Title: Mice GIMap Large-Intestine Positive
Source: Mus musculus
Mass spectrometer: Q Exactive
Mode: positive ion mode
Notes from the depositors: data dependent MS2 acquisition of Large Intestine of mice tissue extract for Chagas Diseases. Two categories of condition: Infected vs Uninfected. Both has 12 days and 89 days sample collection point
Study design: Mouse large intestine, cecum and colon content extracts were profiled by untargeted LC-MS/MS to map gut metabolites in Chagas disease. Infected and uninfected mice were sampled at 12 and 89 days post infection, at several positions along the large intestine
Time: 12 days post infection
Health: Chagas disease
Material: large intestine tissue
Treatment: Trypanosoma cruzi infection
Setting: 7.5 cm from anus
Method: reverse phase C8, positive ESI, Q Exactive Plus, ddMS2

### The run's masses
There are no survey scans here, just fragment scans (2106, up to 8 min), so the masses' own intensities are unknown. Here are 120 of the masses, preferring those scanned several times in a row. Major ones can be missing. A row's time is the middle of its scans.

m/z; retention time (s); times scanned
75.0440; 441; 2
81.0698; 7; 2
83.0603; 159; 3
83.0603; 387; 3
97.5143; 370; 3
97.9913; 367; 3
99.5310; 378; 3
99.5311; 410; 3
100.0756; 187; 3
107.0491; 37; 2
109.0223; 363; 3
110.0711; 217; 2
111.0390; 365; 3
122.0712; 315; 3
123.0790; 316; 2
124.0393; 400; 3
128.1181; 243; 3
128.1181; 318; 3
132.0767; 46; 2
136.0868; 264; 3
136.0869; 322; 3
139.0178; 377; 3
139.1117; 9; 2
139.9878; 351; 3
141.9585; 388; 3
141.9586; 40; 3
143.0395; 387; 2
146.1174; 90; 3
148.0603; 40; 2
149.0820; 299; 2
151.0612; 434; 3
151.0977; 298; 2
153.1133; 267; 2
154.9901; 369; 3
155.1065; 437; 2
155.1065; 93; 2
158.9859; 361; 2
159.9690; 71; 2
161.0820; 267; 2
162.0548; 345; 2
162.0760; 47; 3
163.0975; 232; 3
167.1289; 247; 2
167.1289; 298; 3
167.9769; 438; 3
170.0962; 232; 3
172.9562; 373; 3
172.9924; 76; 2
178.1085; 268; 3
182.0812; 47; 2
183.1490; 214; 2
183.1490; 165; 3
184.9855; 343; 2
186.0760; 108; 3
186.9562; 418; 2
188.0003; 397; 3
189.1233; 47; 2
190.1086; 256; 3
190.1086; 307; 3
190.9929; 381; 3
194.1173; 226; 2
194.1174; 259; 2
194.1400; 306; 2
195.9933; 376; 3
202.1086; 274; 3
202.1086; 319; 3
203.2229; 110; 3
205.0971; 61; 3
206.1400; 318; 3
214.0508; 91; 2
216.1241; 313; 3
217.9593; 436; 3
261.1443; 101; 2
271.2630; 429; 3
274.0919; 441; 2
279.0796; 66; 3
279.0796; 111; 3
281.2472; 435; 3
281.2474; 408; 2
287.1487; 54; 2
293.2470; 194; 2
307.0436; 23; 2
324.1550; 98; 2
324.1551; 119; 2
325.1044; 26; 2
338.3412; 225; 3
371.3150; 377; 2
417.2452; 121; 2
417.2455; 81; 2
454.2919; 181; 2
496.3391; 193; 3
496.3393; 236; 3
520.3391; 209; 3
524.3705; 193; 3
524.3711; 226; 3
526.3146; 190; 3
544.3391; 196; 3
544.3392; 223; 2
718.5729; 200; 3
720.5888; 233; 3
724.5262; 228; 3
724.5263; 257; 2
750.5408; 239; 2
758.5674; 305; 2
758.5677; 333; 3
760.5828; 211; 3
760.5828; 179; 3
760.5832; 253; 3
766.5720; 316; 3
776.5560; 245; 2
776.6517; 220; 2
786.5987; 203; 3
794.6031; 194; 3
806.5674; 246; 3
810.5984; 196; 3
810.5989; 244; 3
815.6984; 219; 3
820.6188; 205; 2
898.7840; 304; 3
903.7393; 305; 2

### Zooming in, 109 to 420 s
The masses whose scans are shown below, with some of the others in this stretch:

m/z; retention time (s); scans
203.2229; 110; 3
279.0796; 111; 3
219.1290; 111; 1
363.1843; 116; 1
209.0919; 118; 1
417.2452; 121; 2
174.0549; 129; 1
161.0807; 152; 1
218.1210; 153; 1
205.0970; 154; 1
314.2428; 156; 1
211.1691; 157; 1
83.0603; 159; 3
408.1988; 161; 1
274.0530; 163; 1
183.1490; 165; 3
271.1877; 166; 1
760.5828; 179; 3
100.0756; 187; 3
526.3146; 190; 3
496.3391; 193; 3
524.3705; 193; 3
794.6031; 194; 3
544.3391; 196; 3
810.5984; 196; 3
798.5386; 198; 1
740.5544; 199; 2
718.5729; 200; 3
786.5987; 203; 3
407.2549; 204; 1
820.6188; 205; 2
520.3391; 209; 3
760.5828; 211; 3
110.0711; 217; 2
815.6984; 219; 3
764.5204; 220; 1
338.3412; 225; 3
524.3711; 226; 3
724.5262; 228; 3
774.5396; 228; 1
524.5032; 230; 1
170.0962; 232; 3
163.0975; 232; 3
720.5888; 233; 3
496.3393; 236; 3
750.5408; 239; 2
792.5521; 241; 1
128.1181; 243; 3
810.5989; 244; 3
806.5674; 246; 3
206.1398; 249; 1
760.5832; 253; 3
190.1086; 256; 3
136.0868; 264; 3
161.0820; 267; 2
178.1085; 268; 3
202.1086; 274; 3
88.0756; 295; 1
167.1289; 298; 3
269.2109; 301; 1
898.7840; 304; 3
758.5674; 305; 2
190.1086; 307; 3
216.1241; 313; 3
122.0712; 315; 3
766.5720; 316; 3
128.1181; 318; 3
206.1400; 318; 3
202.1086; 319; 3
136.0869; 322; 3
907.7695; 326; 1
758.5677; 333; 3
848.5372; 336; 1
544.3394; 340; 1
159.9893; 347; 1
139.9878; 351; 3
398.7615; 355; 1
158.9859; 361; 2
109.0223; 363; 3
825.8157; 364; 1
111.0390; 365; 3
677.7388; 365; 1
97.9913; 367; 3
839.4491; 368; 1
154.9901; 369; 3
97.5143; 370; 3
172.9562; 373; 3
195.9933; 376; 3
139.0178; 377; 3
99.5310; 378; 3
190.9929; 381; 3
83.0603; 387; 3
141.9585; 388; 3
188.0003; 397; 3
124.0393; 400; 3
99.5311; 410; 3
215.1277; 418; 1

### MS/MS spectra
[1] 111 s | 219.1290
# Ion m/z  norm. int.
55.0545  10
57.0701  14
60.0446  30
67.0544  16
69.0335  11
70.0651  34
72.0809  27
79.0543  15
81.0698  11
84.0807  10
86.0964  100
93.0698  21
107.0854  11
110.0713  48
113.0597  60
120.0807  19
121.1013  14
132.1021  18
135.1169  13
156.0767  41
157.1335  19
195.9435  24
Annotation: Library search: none. No formula scored well. Small ions: 157.1335 C8H17N2O+, 86.0964 C5H12N+, 84.0807 C5H10N+, 72.0809 C4H10N+, 70.0651 C4H8N+, 60.0446 C2H6NO+. Often a marker: 86.0964 (leucine or isoleucine immonium), 70.0651 (proline immonium); isomers are possible.

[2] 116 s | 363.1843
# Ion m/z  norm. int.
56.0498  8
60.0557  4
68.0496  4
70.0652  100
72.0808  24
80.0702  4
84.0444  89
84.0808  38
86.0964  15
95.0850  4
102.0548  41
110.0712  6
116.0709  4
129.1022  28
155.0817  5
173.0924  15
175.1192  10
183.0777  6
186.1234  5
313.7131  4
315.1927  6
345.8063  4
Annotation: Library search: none. Tentative formulas, best first: C18H27N4O2S+, score 0.14. Small ions: 155.0817 C7H11N2O2+, 129.1022 C6H13N2O+, 110.0712 C5H8N3+, 102.0548 C4H8NO2+, 86.0964 C5H12N+, 84.0808 C5H10N+, 84.0444 C4H6NO+, 72.0808 C4H10N+, 70.0652 C4H8N+, 56.0498 C3H6N+. Often a marker: 86.0964 (leucine or isoleucine immonium), 84.0808 (lysine or pipecolate immonium), 84.0444 (glutamate or glutamine fragment); isomers are possible.

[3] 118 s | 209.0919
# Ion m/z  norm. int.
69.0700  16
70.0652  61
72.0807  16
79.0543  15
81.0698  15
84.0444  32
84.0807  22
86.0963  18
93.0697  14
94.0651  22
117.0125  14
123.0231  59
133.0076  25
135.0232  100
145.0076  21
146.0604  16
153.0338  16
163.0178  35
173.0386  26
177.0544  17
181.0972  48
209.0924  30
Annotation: Best ion formula, uncertain: C10H13N2O3+.

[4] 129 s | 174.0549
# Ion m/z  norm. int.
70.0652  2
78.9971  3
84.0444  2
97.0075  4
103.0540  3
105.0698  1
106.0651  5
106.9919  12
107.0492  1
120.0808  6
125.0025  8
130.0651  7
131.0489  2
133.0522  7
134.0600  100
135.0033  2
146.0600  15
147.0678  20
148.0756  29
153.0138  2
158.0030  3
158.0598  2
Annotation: Best ion formula, uncertain: C10H8NO2+. Confidence 0.90.
Peaks:
- m/z 130.0651 C9H8N+ (CO2 lost)
- m/z 146.0600 C9H8NO+ (CO lost)

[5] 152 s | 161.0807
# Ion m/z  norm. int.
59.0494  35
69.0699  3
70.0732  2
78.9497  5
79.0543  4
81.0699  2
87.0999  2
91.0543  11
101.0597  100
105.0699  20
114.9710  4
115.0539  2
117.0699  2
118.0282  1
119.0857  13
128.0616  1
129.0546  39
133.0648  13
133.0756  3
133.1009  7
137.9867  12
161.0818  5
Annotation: Likely formula C7H12O4 ([M+H]+, ion C7H13O4+). Confidence 0.79.
Structure candidates for C7H12O4 [M+H]+, most likely first:
- Dimethyl glutarate, COC(=O)CCCC(=O)OC, p=15%
- Propylene glycol diacetate, CC(=O)OCC(C)OC(C)=O, p=9%
- CC(=O)OC(C(C)=O)C(C)O (in silico), p=3%
- not listed, p=73%
Peaks:
- m/z 59.0494 C3H7O+
- m/z 101.0597 C5H9O2+ (C2H4O2 lost)
- m/z 129.0546 C6H9O3+ (CH4O lost)
- m/z 161.0818 C7H13O4+ (precursor)

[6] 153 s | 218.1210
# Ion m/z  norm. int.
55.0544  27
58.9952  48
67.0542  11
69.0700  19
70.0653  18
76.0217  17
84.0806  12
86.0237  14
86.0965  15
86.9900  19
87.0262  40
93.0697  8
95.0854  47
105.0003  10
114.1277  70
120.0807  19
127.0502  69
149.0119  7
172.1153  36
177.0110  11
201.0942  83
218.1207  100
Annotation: Tentatively 2-hexyl-1,3-thiazolidine-4-carboxylic acid, CCCCCCC1NC(C(=O)O)CS1 (C10H19NO2S, [M+H]+). Confidence 0.56. Likely class: Carboxylic acids and derivatives.
Structure candidates for C10H19NO2S [M+H]+, most likely first:
- 2-hexyl-1,3-thiazolidine-4-carboxylic acid, CCCCCCC1NC(C(=O)O)CS1, p=56%
- not listed, p=44%
Peaks:
- m/z 55.0544 C4H7+
- m/z 58.9952 C2H3S+
- m/z 67.0542 C5H7+
- m/z 69.0700 C5H9+
- m/z 70.0653 C4H8N+
- m/z 76.0217 C2H6NS+
- m/z 84.0806 C5H10N+
- m/z 86.0237 C3H4NO2+
- m/z 86.0965 C5H12N+
- m/z 86.9900 C3H3OS+
- m/z 87.0262 C4H7S+
- m/z 93.0697 C7H9+
- m/z 95.0854 C7H11+
- m/z 105.0003 C3H5O2S+
- m/z 114.1277 C7H16N+
- m/z 120.0807 C8H10N+
- m/z 172.1153 C9H18NS+ (CH2O2 lost)
- m/z 201.0942 C10H17O2S+ (NH3 lost)
- m/z 218.1207 C10H20NO2S+ (precursor)

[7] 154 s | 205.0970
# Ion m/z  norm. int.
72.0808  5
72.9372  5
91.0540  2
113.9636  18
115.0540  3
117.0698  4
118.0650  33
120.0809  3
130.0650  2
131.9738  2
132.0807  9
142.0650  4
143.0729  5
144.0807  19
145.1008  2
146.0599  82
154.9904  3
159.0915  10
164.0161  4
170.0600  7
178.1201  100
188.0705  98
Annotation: Tentatively Tryptophan, NC(Cc1c[nH]c2ccccc12)C(=O)O (C11H12N2O2, [M+H]+). Confidence 0.55. Likely class: Indoles and derivatives.
Structure candidates for C11H12N2O2 [M+H]+, most likely first:
- Tryptophan, NC(Cc1c[nH]c2ccccc12)C(=O)O, p=55%
- 2-(1H-indol-3-ylmethylamino)acetic acid, O=C(O)CNCc1c[nH]c2ccccc12, p=4%
- not listed, p=41%
Peaks:
- m/z 117.0698 C9H9+ (C2H4N2O2 lost)
- m/z 118.0650 C8H8N+ (C3H5NO2 lost)
- m/z 132.0807 C9H10N+ (C2H3NO2 lost)
- m/z 144.0807 C10H10N+ (CH3NO2 lost)
- m/z 146.0599 C9H8NO+ (C2H5NO lost)
- m/z 159.0915 C10H11N2+ (CH2O2 lost)
- m/z 170.0600 C11H8NO+ (H2O + NH3 lost)
- m/z 188.0705 C11H10NO2+ (NH3 lost)

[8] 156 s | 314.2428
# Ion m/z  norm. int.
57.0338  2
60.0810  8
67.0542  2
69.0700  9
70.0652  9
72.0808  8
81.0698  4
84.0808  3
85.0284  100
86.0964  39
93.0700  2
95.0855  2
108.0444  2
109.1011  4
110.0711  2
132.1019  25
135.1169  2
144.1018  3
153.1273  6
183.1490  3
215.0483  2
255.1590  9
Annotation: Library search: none. Tentative formulas, best first: C16H32N3O3+, score 0.12. Small ions: 153.1273 C10H17O+, 132.1019 C6H14NO2+, 86.0964 C5H12N+, 85.0284 C4H5O2+, 72.0808 C4H10N+, 70.0652 C4H8N+, 69.0700 C5H9+, 60.0810 C3H10N+. Often a marker: 86.0964 (leucine or isoleucine immonium), 85.0284 (the acylcarnitine marker); isomers are possible.

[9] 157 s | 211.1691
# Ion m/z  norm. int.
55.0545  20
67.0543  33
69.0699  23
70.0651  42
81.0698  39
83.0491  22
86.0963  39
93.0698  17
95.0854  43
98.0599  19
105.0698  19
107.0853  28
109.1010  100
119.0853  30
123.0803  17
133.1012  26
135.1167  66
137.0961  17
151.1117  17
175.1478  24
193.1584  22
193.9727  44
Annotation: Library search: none. No formula scored well. Mass differences fit H2O to 193.1584, 2 H2O to 175.1478. Small ions: 151.1117 C10H15O+, 137.0961 C9H13O+, 135.1167 C10H15+, 123.0803 C8H11O+, 109.1010 C8H13+, 107.0853 C8H11+, 95.0854 C7H11+, 93.0698 C7H9+, 83.0491 C5H7O+, 81.0698 C6H9+, 69.0699 C5H9+, 67.0543 C5H7+, 55.0545 C4H7+.

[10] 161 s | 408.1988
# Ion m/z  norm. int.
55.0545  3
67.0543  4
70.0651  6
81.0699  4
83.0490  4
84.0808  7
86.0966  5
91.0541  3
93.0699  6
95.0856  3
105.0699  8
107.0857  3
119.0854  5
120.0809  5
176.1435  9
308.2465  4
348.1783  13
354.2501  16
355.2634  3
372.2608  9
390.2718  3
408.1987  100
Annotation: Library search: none. No formula scored well. Mass differences fit C2H4O2 to 348.1783. Small ions: 120.0809 C8H10N+, 119.0854 C9H11+, 107.0857 C8H11+, 105.0699 C8H9+, 95.0856 C7H11+, 93.0699 C7H9+, 91.0541 C7H7+, 86.0966 C5H12N+, 84.0808 C5H10N+, 83.0490 C5H7O+, 81.0699 C6H9+, 70.0651 C4H8N+, 67.0543 C5H7+, 55.0545 C4H7+. Often a marker: 120.0809 (phenylalanine immonium), 91.0541 (benzyl or tropylium), 86.0966 (leucine or isoleucine immonium); isomers are possible.

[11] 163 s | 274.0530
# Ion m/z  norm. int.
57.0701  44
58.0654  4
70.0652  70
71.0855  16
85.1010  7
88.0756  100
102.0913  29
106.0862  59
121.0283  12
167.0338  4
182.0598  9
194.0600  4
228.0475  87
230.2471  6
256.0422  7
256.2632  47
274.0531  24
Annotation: Best ion formula, uncertain: C14H12NO3S+. This spectrum alone may not be enough to confirm it.

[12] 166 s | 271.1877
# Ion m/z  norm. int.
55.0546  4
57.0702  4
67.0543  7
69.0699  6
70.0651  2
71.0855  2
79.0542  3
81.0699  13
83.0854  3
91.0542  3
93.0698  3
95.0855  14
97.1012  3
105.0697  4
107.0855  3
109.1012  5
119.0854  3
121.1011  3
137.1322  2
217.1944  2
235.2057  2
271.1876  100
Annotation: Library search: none. No formula scored well. Small ions: 71.0855 C5H11+, 70.0651 C4H8N+, 69.0699 C5H9+, 67.0543 C5H7+, 57.0702 C4H9+, 55.0546 C4H7+.

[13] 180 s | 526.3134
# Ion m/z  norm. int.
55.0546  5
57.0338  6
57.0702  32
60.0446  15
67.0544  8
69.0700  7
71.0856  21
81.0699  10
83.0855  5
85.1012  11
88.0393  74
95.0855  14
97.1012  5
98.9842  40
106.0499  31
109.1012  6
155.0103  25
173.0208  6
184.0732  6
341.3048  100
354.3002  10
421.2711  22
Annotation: A weak lead: LPS 18:0, C24H48NO9P, [M+H]+. Confidence 0.70.
Peaks:
- m/z 55.0546 C4H7+
- m/z 57.0338 C3H5O+
- m/z 57.0702 C4H9+
- m/z 60.0446 C2H6NO+
- m/z 67.0544 C5H7+
- m/z 69.0700 C5H9+
- m/z 71.0856 C5H11+
- m/z 81.0699 C6H9+
- m/z 83.0855 C6H11+
- m/z 85.1012 C6H13+
- m/z 88.0393 C3H6NO2+
- m/z 95.0855 C7H11+
- m/z 97.1012 C7H13+
- m/z 98.9842 H4O4P+
- m/z 106.0499 C3H8NO3+
- m/z 109.1012 C8H13+
- m/z 155.0103 C3H8O5P+
- m/z 173.0208 C3H10O6P+
- m/z 184.0732 C5H15NO4P+
- m/z 341.3048 C21H41O3+
- m/z 354.3002 C21H40NO3+
- m/z 421.2711 C21H42O6P+

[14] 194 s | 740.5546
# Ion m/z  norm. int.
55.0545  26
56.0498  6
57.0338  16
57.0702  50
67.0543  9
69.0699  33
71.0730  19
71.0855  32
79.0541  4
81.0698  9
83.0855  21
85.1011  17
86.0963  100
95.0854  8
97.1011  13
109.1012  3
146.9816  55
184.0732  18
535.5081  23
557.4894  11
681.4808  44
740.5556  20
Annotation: Probably PC O-32:1, C40H80NO7P, as [M+Na]+. Confidence 0.89.
Peaks:
- m/z 55.0545 C4H7+
- m/z 56.0498 C3H6N+
- m/z 57.0338 C3H5O+
- m/z 57.0702 C4H9+
- m/z 67.0543 C5H7+
- m/z 69.0699 C5H9+
- m/z 71.0855 C5H11+
- m/z 81.0698 C6H9+
- m/z 83.0855 C6H11+
- m/z 85.1011 C6H13+
- m/z 86.0963 C5H12N+
- m/z 95.0854 C7H11+
- m/z 97.1011 C7H13+
- m/z 146.9816 C2H5NaO4P+
- m/z 535.5081 C35H67O3+
- m/z 557.4894 C35H66NaO3+
- m/z 681.4808 C37H71NaO7P+ (C3H9N lost)
- m/z 740.5556 C40H80NNaO7P+ (precursor)

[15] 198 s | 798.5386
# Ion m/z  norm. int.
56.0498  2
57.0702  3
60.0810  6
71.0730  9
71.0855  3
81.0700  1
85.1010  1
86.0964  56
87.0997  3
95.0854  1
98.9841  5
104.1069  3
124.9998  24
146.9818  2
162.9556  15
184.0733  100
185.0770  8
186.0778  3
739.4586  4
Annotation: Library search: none. No formula scored well. Small ions: 86.0964 C5H12N+, 60.0810 C3H10N+.

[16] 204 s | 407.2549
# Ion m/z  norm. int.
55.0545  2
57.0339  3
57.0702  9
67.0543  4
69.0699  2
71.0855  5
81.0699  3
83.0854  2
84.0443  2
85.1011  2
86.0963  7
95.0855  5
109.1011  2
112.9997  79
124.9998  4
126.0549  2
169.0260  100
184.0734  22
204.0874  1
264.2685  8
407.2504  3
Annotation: Likely formula C20H39O6P ([M+H]+, ion C20H40O6P+). Confidence 0.80.
Structure candidates, most likely first:
- CCCCCCCCCCCCCCCC(=O)OCC1COP(=O)(OC)O1 as [M+H]+ (in silico), p=16%
- CCCCCCCCCCCCCCCC(=O)OCC(O)COP(=O)(O)OC as [M+H-H2O]+, p=9%
- not listed, p=75%
Peaks:
- m/z 57.0702 C4H9+
- m/z 71.0855 C5H11+
- m/z 95.0855 C7H11+
- m/z 112.9997 CH6O4P+
- m/z 124.9998 C2H6O4P+
- m/z 169.0260 C4H10O5P+

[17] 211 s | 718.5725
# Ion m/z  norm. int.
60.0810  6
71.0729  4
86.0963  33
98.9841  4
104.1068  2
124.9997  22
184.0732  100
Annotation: This mass peaks at the same time as that of scan 14, and the two masses fit one molecule, C40H80NO7P, as [M+Na]+ there and [M+H]+ here. [M+H]+ of PC O-32:1, C40H80NO7P (rule-based lipid annotation). Sum composition; the individual chains are not resolved.
Peaks:
- m/z 60.0810 C3H10N+
- m/z 86.0963 C5H12N+
- m/z 124.9997 C2H6O4P+
- m/z 184.0732 C5H15NO4P+

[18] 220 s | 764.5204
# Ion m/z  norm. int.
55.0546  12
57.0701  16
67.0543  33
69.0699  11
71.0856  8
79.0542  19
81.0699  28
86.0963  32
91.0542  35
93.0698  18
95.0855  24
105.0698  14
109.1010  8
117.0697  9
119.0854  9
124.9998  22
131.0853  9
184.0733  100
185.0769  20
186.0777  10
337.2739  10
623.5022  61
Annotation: Best ion formula, uncertain: C43H75NO8P+. Confidence 0.76. Likely class: Glycerophospholipids.
Peaks:
- m/z 55.0546 C4H7+
- m/z 57.0701 C4H9+
- m/z 67.0543 C5H7+
- m/z 69.0699 C5H9+
- m/z 71.0856 C5H11+
- m/z 79.0542 C6H7+
- m/z 81.0699 C6H9+
- m/z 86.0963 C5H12N+
- m/z 91.0542 C7H7+
- m/z 93.0698 C7H9+
- m/z 95.0855 C7H11+
- m/z 105.0698 C8H9+
- m/z 109.1010 C8H13+
- m/z 117.0697 C9H9+
- m/z 119.0854 C9H11+
- m/z 124.9998 C2H6O4P+
- m/z 131.0853 C10H11+
- m/z 184.0733 C5H15NO4P+
- m/z 337.2739 C21H37O3+
- m/z 623.5022 C41H67O4+

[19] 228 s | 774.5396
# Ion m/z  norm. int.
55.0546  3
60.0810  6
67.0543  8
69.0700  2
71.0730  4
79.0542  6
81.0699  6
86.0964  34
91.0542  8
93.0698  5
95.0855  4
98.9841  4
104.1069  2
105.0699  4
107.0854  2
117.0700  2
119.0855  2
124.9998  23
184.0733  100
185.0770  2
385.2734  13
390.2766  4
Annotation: Best ion formula, uncertain: C45H77NO7P+. Confidence 0.84. Likely class: Glycerophospholipids. A better scan would help confirm this.
Peaks:
- m/z 60.0810 C3H10N+
- m/z 67.0543 C5H7+
- m/z 79.0542 C6H7+
- m/z 81.0699 C6H9+
- m/z 86.0964 C5H12N+
- m/z 91.0542 C7H7+
- m/z 93.0698 C7H9+
- m/z 98.9841 H4O4P+
- m/z 124.9998 C2H6O4P+
- m/z 184.0733 C5H15NO4P+
- m/z 385.2734 C25H37O3+
- m/z 390.2766 C20H41NO4P+

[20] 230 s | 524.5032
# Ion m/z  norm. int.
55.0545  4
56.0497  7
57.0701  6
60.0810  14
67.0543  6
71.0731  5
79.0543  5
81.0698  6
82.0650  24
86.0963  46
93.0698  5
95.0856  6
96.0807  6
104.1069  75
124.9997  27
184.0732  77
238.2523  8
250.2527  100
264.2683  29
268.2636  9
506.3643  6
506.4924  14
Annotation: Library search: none. No formula scored well. Mass differences fit H2O to 506.4924. Small ions: 104.1069 C5H14NO+, 96.0807 C6H10N+, 95.0856 C7H11+, 93.0698 C7H9+, 86.0963 C5H12N+, 82.0650 C5H8N+, 81.0698 C6H9+, 67.0543 C5H7+, 60.0810 C3H10N+, 57.0701 C4H9+, 56.0497 C3H6N+. Often a marker: 104.1069 (choline); isomers are possible.

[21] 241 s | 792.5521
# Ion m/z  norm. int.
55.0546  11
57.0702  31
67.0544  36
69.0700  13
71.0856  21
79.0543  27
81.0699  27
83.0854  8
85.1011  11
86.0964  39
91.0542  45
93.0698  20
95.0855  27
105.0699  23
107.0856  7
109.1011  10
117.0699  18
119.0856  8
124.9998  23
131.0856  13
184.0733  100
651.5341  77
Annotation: Best ion formula, uncertain: C45H79NO8P+. Confidence 0.85. Likely class: Glycerophospholipids.
Peaks:
- m/z 55.0546 C4H7+
- m/z 57.0702 C4H9+
- m/z 67.0544 C5H7+
- m/z 69.0700 C5H9+
- m/z 71.0856 C5H11+
- m/z 79.0543 C6H7+
- m/z 81.0699 C6H9+
- m/z 83.0854 C6H11+
- m/z 85.1011 C6H13+
- m/z 86.0964 C5H12N+
- m/z 91.0542 C7H7+
- m/z 93.0698 C7H9+
- m/z 95.0855 C7H11+
- m/z 105.0699 C8H9+
- m/z 107.0856 C8H11+
- m/z 109.1011 C8H13+
- m/z 117.0699 C9H9+
- m/z 119.0856 C9H11+
- m/z 124.9998 C2H6O4P+
- m/z 131.0856 C10H11+
- m/z 184.0733 C5H15NO4P+
- m/z 651.5341 C43H71O4+

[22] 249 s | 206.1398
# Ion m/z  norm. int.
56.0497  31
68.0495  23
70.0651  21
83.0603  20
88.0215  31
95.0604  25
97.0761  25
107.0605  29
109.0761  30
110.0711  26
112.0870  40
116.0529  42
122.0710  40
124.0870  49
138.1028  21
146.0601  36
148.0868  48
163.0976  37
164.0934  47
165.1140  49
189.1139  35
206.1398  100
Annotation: Best ion formula, uncertain: C10H16N5+. Confidence 0.80.
Peaks:
- m/z 56.0497 C3H6N+
- m/z 68.0495 C4H6N+
- m/z 70.0651 C4H8N+
- m/z 83.0603 C4H7N2+
- m/z 95.0604 C5H7N2+
- m/z 97.0761 C5H9N2+
- m/z 107.0605 C6H7N2+ (C4H9N3 lost)
- m/z 109.0761 C6H9N2+ (C4H7N3 lost)
- m/z 110.0711 C5H8N3+ (C5H8N2 lost)
- m/z 112.0870 C5H10N3+ (C5H6N2 lost)
- m/z 122.0710 C6H8N3+ (C4H8N2 lost)
- m/z 124.0870 C6H10N3+ (C4H6N2 lost)
- m/z 138.1028 C7H12N3+ (C3H4N2 lost)
- m/z 148.0868 C8H10N3+ (C2H6N2 lost)
- m/z 163.0976 C8H11N4+ (C2H5N lost)
- m/z 164.0934 C7H10N5+ (C3H6 lost)
- m/z 165.1140 C8H13N4+ (C2H3N lost)
- m/z 189.1139 C10H13N4+ (NH3 lost)
- m/z 206.1398 C10H16N5+ (precursor)

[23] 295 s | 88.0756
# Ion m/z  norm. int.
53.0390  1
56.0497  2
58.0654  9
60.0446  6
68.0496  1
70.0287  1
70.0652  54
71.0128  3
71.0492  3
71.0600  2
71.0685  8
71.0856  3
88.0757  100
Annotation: Likely formula C4H9NO ([M+H]+, ion C4H10NO+). A better scan would help confirm this. Confidence 0.91.
Structure candidates for C4H9NO [M+H]+, most likely first:
- 2-(1-Aziridinyl)ethanol, OCCN1CC1, p=8%
- pyrrolidin-3-ol, OC1CCNC1, p=4%
- not listed, p=88%
Peaks:
- m/z 58.0654 C3H8N+ (CH2O lost)
- m/z 60.0446 C2H6NO+ (C2H4 lost)
- m/z 70.0652 C4H8N+ (H2O lost)
- m/z 71.0492 C4H7O+ (NH3 lost)
- m/z 88.0757 C4H10NO+ (precursor)

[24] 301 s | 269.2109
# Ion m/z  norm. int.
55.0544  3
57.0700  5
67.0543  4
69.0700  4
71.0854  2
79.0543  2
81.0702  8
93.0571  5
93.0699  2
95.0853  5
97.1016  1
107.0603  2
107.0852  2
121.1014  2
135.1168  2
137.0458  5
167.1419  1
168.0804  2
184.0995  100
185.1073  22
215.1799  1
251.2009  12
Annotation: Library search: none. No formula scored well. Mass differences fit H2O to 251.2009. Small ions: 95.0853 C7H11+, 81.0702 C6H9+, 57.0700 C4H9+.

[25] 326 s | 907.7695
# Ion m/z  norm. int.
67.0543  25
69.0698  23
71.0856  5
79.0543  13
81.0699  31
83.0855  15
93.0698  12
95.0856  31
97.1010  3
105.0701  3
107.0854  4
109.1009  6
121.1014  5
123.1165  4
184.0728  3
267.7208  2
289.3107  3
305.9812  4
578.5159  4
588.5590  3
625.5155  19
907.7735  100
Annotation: Best ion formula, uncertain: C57H104NaO6+.
Peaks:
- m/z 67.0543 C5H7+
- m/z 69.0698 C5H9+
- m/z 71.0856 C5H11+
- m/z 79.0543 C6H7+
- m/z 81.0699 C6H9+
- m/z 83.0855 C6H11+
- m/z 93.0698 C7H9+
- m/z 95.0856 C7H11+
- m/z 97.1010 C7H13+
- m/z 105.0701 C8H9+
- m/z 107.0854 C8H11+
- m/z 109.1009 C8H13+
- m/z 121.1014 C9H13+
- m/z 123.1165 C9H15+
- m/z 625.5155 C39H70NaO4+
- m/z 907.7735 C57H104NaO6+ (precursor)

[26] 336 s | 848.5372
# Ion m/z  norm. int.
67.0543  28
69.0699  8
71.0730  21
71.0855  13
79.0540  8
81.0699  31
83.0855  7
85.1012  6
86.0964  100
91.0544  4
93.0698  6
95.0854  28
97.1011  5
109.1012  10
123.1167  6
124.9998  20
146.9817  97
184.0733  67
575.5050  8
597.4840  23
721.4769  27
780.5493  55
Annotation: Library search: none. No formula scored well. Small ions: 123.1167 C9H15+, 109.1012 C8H13+, 97.1011 C7H13+, 95.0854 C7H11+, 93.0698 C7H9+, 86.0964 C5H12N+, 85.1012 C6H13+, 83.0855 C6H11+, 81.0699 C6H9+, 79.0540 C6H7+, 71.0855 C5H11+, 69.0699 C5H9+, 67.0543 C5H7+.

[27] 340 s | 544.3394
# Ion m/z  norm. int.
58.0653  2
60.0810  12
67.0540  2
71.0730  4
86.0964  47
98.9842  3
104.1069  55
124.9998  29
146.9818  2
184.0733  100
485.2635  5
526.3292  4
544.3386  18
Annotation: A weak lead: LPC 20:4, C28H50NO7P, [M+H]+. Confidence 0.62.
Peaks:
- m/z 60.0810 C3H10N+
- m/z 86.0964 C5H12N+
- m/z 104.1069 C5H14NO+
- m/z 124.9998 C2H6O4P+
- m/z 184.0733 C5H15NO4P+
- m/z 544.3386 C28H51NO7P+ (precursor)

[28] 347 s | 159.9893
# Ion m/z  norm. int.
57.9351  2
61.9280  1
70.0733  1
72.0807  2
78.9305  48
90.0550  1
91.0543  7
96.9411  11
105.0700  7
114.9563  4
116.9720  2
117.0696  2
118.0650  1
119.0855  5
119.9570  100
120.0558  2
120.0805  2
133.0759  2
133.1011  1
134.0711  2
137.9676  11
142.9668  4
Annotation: Reads as inorganic or metal-containing ion. Confidence 0.80.

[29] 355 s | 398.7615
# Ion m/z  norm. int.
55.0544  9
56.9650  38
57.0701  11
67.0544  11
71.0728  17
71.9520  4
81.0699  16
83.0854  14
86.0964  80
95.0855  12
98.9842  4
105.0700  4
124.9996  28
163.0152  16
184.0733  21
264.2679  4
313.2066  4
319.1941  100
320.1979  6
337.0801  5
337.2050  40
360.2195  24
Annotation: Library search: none. No formula scored well. Small ions: 95.0855 C7H11+, 86.0964 C5H12N+, 83.0854 C6H11+, 81.0699 C6H9+, 67.0544 C5H7+, 57.0701 C4H9+, 55.0544 C4H7+.

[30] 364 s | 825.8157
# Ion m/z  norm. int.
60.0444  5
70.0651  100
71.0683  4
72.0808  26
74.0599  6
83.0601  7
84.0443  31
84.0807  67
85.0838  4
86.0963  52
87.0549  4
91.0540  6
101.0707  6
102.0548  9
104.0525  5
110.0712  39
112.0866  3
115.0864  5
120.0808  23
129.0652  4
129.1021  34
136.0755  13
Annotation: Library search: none. No formula scored well. Small ions: 136.0755 C8H10NO+, 129.1021 C6H13N2O+, 120.0808 C8H10N+, 115.0864 C5H11N2O+, 110.0712 C5H8N3+, 102.0548 C4H8NO2+, 101.0707 C4H9N2O+, 91.0540 C7H7+, 86.0963 C5H12N+, 84.0807 C5H10N+, 84.0443 C4H6NO+, 83.0601 C4H7N2+, 74.0599 C3H8NO+, 72.0808 C4H10N+, 70.0651 C4H8N+, 60.0444 C2H6NO+. Often a marker: 120.0808 (phenylalanine immonium), 110.0712 (histidine immonium), 86.0963 (leucine or isoleucine immonium); isomers are possible.

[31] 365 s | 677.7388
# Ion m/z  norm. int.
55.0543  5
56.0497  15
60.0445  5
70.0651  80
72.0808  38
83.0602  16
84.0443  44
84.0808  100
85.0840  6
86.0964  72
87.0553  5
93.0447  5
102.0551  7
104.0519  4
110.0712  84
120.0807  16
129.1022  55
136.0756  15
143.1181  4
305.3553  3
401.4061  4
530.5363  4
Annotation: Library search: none. Tentative formulas, best first: C44H93N4+, score 0.10. Small ions: 136.0756 C8H10NO+, 129.1022 C6H13N2O+, 120.0807 C8H10N+, 110.0712 C5H8N3+, 102.0551 C4H8NO2+, 87.0553 C3H7N2O+, 86.0964 C5H12N+, 84.0808 C5H10N+, 84.0443 C4H6NO+, 83.0602 C4H7N2+, 72.0808 C4H10N+, 70.0651 C4H8N+, 56.0497 C3H6N+, 55.0543 C4H7+. Often a marker: 136.0756 (tyrosine immonium), 120.0807 (phenylalanine immonium), 110.0712 (histidine immonium); isomers are possible.

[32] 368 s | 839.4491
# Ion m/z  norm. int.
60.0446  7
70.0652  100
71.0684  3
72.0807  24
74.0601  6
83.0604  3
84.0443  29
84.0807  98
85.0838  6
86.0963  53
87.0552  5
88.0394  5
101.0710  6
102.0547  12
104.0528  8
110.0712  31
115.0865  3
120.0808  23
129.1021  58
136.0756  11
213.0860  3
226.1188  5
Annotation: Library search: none. No formula scored well. Small ions: 136.0756 C8H10NO+, 129.1021 C6H13N2O+, 120.0808 C8H10N+, 110.0712 C5H8N3+, 102.0547 C4H8NO2+, 101.0710 C4H9N2O+, 88.0394 C3H6NO2+, 87.0552 C3H7N2O+, 86.0963 C5H12N+, 84.0807 C5H10N+, 84.0443 C4H6NO+, 74.0601 C3H8NO+, 72.0807 C4H10N+, 70.0652 C4H8N+, 60.0446 C2H6NO+. Often a marker: 120.0808 (phenylalanine immonium), 110.0712 (histidine immonium), 86.0963 (leucine or isoleucine immonium); isomers are possible.

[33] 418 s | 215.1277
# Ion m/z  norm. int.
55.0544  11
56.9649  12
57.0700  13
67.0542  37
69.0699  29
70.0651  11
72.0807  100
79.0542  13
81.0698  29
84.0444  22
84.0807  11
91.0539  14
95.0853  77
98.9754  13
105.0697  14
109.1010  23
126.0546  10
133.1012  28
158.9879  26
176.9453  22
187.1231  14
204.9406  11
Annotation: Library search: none. No formula scored well. Mass differences fit C6H10O4 to 69.0699. Small ions: 109.1010 C8H13+, 95.0853 C7H11+, 84.0807 C5H10N+, 81.0698 C6H9+, 79.0542 C6H7+, 72.0807 C4H10N+, 70.0651 C4H8N+, 69.0699 C5H9+, 67.0542 C5H7+, 57.0700 C4H9+, 55.0544 C4H7+.

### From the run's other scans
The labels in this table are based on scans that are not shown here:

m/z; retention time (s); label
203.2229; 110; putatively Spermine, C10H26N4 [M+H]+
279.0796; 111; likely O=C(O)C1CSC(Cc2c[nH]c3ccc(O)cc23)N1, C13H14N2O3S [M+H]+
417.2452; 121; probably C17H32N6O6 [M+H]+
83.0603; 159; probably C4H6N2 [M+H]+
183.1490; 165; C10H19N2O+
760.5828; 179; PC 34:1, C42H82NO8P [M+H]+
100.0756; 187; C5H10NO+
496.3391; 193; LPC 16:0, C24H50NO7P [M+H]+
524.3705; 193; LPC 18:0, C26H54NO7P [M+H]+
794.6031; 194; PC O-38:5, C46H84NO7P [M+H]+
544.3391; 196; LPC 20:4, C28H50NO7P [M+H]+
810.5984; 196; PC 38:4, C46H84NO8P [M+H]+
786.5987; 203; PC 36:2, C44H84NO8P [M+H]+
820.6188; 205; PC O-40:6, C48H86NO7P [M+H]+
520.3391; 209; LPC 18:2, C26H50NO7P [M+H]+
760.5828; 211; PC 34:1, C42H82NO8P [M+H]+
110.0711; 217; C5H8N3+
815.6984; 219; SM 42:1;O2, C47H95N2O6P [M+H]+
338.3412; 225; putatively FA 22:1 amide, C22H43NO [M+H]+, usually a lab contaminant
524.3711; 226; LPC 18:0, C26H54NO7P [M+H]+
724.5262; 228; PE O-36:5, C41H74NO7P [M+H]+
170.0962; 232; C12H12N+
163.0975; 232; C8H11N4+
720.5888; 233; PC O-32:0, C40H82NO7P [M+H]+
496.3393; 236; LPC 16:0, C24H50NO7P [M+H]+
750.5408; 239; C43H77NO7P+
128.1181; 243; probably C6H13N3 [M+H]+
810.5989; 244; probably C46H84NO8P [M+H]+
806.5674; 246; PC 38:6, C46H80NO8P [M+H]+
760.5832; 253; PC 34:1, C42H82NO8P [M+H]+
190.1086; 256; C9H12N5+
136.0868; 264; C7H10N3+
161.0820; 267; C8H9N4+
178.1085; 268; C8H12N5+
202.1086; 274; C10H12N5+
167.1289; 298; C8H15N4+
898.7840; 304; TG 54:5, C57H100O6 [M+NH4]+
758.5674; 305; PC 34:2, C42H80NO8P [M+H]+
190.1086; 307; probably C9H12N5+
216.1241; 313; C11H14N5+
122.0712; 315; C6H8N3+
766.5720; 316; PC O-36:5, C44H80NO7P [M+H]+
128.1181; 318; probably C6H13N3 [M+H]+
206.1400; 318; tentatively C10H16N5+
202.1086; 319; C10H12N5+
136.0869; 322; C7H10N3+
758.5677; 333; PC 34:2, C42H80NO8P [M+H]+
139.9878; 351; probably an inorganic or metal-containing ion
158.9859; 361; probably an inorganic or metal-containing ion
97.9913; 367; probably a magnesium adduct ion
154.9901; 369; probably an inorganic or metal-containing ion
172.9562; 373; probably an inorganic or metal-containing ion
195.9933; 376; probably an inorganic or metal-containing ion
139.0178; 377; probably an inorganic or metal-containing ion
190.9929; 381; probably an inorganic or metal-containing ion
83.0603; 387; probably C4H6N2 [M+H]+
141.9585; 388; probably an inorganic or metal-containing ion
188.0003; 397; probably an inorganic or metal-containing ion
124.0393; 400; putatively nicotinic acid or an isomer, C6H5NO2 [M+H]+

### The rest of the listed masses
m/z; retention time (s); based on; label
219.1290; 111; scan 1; unknown
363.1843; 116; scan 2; unknown
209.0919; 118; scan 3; tentatively C10H13N2O3+
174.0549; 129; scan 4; tentatively C10H8NO2+
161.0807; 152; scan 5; probably C7H12O4 [M+H]+
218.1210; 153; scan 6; tentatively 2-hexyl-1,3-thiazolidine-4-carboxylic acid, C10H19NO2S [M+H]+
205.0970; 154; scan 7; tentatively Tryptophan, C11H12N2O2 [M+H]+
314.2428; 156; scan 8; unknown
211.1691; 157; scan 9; unknown
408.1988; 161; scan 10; unknown
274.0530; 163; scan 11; tentatively C14H12NO3S+
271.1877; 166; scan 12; unknown
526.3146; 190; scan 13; tentatively LPS 18:0, C24H48NO9P [M+H]+
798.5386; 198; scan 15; unknown
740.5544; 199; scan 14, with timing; probably [M+Na]+ of the molecule that gives 718.5729 (PC O-32:1)
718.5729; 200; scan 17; PC O-32:1, C40H80NO7P [M+H]+
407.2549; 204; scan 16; probably C20H39O6P [M+H]+
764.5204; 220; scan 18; tentatively C43H75NO8P+
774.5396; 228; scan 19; tentatively C45H77NO7P+
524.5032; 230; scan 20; unknown
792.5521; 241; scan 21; tentatively C45H79NO8P+
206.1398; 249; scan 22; tentatively C10H16N5+
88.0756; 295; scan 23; probably C4H9NO [M+H]+
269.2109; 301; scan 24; unknown
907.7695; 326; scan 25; tentatively C57H104NaO6+
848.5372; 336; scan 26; unknown
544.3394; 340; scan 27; tentatively LPC 20:4, C28H50NO7P [M+H]+
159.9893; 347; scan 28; probably an inorganic or metal-containing ion
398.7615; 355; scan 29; unknown
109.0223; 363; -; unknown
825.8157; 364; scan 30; unknown
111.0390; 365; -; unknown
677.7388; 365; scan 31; unknown
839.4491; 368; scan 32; unknown
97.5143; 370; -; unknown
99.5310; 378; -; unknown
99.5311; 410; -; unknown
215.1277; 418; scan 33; unknown

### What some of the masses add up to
- At 200 s, 2 masses probably come from one molecule, PC O-32:1 (C40H80NO7P): 718.5729 [M+H]+ and 740.5544 [M+Na]+.